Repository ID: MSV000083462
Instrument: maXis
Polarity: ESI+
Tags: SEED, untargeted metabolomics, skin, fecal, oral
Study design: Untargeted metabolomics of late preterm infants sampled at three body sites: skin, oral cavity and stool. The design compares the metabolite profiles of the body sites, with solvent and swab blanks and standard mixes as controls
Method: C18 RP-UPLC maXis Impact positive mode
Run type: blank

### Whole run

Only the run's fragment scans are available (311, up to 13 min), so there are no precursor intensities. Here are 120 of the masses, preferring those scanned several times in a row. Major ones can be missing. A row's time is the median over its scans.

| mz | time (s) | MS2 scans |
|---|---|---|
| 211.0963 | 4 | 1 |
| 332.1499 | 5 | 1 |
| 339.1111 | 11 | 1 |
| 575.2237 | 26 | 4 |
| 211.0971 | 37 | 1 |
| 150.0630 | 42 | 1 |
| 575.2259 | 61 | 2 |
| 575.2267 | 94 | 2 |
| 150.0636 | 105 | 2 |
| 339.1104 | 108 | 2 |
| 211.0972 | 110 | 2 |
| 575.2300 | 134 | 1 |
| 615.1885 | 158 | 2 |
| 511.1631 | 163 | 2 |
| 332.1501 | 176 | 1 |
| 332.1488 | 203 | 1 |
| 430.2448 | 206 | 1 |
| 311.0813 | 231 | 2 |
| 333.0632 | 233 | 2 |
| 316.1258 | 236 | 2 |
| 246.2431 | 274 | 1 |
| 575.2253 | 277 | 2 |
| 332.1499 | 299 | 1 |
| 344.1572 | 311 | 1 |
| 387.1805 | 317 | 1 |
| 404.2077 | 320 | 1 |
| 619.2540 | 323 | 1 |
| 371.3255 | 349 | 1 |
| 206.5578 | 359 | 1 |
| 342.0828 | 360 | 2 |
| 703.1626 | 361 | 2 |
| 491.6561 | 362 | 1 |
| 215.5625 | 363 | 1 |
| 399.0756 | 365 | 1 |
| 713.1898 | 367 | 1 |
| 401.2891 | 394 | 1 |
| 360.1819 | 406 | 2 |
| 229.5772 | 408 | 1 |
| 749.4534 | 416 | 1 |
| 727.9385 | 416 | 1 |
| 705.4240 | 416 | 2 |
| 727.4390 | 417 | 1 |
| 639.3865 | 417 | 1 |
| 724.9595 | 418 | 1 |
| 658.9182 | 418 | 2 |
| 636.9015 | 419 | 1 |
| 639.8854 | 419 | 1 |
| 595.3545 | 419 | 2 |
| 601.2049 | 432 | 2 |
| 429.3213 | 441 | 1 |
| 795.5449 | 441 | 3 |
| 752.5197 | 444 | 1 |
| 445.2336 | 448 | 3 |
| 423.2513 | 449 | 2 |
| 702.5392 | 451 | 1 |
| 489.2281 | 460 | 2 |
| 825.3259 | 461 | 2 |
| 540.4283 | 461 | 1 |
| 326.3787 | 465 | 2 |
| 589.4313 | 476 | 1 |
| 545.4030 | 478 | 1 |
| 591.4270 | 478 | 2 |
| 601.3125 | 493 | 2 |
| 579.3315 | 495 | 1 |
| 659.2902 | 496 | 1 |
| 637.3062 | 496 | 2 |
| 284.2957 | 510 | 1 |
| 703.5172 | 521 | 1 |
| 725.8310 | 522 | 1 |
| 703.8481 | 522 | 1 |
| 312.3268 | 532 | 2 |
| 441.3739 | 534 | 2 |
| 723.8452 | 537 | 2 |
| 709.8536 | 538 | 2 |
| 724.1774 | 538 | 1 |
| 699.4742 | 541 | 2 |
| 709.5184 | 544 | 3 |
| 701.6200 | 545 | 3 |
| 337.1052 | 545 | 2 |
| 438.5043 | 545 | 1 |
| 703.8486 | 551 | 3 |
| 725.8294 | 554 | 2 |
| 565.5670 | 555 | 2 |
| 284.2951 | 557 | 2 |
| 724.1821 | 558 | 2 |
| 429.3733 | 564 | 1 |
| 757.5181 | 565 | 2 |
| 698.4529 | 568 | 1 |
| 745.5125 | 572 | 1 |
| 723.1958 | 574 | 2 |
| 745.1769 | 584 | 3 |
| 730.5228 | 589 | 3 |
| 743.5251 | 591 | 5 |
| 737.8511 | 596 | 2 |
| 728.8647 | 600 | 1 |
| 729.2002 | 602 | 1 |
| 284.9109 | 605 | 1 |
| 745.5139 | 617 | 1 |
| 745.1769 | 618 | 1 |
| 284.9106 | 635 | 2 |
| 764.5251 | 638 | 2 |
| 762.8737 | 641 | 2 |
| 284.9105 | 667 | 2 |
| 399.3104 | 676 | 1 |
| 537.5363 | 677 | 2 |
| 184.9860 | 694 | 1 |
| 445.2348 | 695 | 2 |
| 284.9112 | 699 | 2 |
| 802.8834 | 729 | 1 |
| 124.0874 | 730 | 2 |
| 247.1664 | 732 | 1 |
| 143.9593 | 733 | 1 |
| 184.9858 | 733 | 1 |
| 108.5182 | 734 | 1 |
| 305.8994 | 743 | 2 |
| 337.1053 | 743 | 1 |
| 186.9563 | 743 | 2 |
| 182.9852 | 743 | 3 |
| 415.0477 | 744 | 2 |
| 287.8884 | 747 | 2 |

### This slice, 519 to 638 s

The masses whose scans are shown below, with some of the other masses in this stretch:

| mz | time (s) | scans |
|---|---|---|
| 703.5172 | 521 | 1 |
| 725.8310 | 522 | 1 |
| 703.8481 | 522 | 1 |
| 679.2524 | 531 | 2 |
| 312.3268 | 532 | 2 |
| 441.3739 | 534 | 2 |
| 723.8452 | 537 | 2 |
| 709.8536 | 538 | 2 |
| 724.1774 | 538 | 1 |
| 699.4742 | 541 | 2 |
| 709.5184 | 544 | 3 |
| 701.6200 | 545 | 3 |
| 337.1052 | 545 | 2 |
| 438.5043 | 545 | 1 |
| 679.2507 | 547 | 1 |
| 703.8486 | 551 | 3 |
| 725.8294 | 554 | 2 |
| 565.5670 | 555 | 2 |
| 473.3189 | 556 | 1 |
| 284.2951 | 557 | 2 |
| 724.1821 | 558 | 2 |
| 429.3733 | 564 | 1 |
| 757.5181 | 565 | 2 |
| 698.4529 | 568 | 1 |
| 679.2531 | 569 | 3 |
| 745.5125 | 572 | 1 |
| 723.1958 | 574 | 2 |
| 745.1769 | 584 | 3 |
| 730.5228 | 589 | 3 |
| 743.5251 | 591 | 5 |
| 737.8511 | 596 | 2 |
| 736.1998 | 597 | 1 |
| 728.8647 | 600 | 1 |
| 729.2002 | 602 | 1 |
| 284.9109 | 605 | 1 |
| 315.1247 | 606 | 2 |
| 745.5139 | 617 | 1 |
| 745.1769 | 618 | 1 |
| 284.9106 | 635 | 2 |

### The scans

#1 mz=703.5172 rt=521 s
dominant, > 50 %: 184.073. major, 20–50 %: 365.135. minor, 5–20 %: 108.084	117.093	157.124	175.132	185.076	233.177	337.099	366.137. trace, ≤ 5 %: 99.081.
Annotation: Ranked ion formulas (unconfirmed): C42H71O8+, score 0.25. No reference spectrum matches.

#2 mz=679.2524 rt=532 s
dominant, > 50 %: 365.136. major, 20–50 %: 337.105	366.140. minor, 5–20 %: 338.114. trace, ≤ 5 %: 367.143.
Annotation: Ranked ion formulas (unconfirmed): C33H43O15+, score 0.08. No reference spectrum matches.

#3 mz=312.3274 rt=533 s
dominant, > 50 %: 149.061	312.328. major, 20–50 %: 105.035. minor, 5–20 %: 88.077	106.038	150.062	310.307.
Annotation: Composition C20H42NO+; not identified further. A better scan would help confirm this.

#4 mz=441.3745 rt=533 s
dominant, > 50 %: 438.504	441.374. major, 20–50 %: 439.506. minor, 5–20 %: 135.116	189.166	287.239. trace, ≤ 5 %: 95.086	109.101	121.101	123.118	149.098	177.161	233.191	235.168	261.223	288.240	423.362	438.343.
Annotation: Composition C30H49O2+; not identified further.

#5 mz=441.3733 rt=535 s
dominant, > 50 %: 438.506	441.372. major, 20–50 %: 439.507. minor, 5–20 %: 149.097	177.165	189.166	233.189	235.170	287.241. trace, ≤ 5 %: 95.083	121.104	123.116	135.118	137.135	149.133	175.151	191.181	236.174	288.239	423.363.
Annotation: Composition C30H49O2+; not identified further.

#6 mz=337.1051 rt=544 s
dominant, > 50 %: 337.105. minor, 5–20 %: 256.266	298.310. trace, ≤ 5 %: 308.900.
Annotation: Best ion formula, uncertain: C18H18NaO5+. A better scan would help confirm this.

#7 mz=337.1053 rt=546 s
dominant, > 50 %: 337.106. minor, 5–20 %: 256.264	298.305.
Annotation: Best ion formula, uncertain: C18H18NaO5+. A better scan would help confirm this.

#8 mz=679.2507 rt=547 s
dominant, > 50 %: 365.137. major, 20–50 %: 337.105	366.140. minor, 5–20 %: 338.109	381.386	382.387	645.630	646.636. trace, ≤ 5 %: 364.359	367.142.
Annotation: No formula scored well. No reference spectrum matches.

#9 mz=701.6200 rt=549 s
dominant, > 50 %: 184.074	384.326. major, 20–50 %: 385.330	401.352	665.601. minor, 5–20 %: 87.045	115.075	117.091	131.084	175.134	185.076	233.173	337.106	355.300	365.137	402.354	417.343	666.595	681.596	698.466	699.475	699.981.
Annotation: Precursor loses 2 H2O to 665.601. Small ions: 87.045 C4H7O2+. No formula scored well. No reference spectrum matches.

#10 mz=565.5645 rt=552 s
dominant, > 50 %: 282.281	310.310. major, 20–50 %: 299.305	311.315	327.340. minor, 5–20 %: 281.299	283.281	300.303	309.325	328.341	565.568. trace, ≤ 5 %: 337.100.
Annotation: [M+H]+ of C36H72N2O2; probably N-[2-(hexadecanoylamino)ethyl]octadecanamide, CCCCCCCCCCCCCCCCCC(=O)NCCNC(=O)CCCCCCCCCCCCCCC or a near isomer. Confidence 0.73. Class: Fatty Acyls.
Fragment ions:
565.568 precursor
327.340 C20H43N2O+
310.310 C20H40NO+
309.325 C20H41N2+
299.305 C18H39N2O+
282.281 C18H36NO+
281.299 C18H37N2+

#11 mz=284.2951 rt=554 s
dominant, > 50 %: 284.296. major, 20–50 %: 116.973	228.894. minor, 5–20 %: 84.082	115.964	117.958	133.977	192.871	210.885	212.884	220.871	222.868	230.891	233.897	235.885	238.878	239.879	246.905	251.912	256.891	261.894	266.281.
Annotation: Composition C18H38NO+; not identified further. A better scan would help confirm this. Some main peaks are unassigned, so the spectrum may be mixed.

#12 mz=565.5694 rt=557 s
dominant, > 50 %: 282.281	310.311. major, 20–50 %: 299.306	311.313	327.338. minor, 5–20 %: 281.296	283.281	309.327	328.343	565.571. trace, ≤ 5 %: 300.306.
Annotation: [M+H]+ of C36H72N2O2; probably N-[2-(hexadecanoylamino)ethyl]octadecanamide, CCCCCCCCCCCCCCCCCC(=O)NCCNC(=O)CCCCCCCCCCCCCCC or a near isomer. Confidence 0.73.
Fragment ions:
565.571 precursor
327.338 C20H43N2O+
310.311 C20H40NO+
309.327 C20H41N2+
299.306 C18H39N2O+
282.281 C18H36NO+
281.296 C18H37N2+

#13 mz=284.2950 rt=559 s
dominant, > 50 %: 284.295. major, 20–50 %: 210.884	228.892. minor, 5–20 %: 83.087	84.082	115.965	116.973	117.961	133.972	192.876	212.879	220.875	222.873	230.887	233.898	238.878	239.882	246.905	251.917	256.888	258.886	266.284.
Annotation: Composition C18H38NO+; not identified further. A better scan would help confirm this. Some main peaks are unassigned, so the spectrum may be mixed.

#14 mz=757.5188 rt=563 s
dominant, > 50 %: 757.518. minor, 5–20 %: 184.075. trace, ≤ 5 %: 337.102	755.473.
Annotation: Best ion formula, uncertain: C42H75N2NaO6P+. Another ion of the same compound would help confirm this.

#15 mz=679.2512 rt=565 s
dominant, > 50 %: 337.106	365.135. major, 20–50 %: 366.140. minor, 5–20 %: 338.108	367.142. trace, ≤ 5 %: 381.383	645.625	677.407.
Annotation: Ranked ion formulas (unconfirmed): C40H39O10+, score 0.14. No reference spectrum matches.

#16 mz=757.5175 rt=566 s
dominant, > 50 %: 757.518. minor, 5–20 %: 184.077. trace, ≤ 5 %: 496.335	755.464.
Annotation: Best ion formula, uncertain: C42H75N2NaO6P+. Another ion of the same compound would help confirm this. Confidence 0.87.
Fragment ions:
184.077 C12H10NO+

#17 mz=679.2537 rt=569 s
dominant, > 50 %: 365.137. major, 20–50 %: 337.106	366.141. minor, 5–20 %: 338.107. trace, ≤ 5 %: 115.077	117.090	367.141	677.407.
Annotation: Ranked ion formulas (unconfirmed): C40H39O10+, score 0.14. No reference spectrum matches.

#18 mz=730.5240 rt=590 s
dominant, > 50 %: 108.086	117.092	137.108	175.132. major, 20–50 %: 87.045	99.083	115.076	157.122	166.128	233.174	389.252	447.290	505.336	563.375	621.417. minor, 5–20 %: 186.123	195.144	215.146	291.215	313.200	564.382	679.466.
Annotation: Small ions: 99.083 C6H11O+, 87.045 C4H7O2+. No formula scored well. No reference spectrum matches.

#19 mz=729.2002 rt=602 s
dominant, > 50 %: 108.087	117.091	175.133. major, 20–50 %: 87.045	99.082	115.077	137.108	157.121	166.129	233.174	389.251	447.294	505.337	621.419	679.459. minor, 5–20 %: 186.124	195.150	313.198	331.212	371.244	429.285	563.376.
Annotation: Small ions: 137.108 C8H13N2+, 87.045 C4H7O2+. No formula scored well. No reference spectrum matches.

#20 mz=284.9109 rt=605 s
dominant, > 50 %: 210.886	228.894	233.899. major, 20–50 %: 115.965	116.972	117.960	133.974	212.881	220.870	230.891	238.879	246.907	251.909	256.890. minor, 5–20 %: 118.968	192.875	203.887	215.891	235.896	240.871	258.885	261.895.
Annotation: Reads as inorganic or metal-containing ion. Confidence 0.80.

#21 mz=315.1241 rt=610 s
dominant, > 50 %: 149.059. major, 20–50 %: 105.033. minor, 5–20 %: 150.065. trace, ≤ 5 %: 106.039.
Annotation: [M+H]+ of C18H18O5; probably Diethylene glycol dibenzoate, O=C(OCCOCCOC(=O)c1ccccc1)c1ccccc1 or a near isomer. Confidence 0.89.
Candidates for C18H18O5 [M+H]+, with the chance of each:
Diethylene glycol dibenzoate, O=C(OCCOCCOC(=O)c1ccccc1)c1ccccc1 45%
not listed 55%
Fragment ions:
149.059 C9H9O2+
105.033 C7H5O+

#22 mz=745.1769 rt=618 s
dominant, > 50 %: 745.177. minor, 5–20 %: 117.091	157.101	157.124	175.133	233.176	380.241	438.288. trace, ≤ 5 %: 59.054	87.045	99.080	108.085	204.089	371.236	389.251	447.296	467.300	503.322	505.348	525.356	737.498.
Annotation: Small ions: 157.124 C9H17O2+, 87.045 C4H7O2+. No formula scored well. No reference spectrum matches.

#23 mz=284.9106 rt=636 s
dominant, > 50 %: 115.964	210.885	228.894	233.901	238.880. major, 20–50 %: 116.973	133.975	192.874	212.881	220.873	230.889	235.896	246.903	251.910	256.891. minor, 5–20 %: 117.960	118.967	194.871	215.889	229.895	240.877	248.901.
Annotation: Reads as inorganic or metal-containing ion. Confidence 0.80.

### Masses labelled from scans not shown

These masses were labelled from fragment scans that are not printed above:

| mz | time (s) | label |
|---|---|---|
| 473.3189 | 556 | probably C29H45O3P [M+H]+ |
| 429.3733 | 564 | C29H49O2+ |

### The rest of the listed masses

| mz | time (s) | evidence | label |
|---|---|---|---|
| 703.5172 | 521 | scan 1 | unknown |
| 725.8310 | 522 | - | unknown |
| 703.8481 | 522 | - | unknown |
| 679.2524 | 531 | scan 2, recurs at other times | unknown (perhaps background, or a peak's tail) |
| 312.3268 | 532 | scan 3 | probably C20H42NO+ |
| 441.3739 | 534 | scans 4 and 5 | probably C30H49O2+ |
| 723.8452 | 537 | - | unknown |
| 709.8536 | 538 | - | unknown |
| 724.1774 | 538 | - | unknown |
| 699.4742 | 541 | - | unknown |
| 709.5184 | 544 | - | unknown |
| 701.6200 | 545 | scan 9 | unknown |
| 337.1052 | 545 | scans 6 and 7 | tentatively C18H18NaO5+ |
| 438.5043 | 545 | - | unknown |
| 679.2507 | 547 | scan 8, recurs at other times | unknown (perhaps background, or a peak's tail) |
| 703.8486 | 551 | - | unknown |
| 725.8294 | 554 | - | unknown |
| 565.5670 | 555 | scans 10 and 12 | likely N-[2-(hexadecanoylamino)ethyl]octadecanamide or an isomer, C36H72N2O2 [M+H]+, usually a lab contaminant |
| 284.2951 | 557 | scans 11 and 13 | probably C18H38NO+ (the spectrum may be mixed) |
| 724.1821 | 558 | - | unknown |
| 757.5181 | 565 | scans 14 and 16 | tentatively C42H75N2NaO6P+ |
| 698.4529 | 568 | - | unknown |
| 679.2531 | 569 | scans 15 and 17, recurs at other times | unknown (perhaps background, or a peak's tail) |
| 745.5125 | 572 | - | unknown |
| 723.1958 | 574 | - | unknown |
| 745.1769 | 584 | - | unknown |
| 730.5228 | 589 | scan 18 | unknown |
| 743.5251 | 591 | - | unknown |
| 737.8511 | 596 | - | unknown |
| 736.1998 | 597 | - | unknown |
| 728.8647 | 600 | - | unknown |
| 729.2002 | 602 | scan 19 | unknown |
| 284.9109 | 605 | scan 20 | probably an inorganic or metal-containing ion |
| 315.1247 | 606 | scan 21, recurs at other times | likely Diethylene glycol dibenzoate or an isomer, C18H18O5 [M+H]+, usually a lab contaminant (perhaps background, or a peak's tail) |
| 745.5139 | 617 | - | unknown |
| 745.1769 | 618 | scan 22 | unknown |
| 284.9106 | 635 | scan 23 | probably an inorganic or metal-containing ion |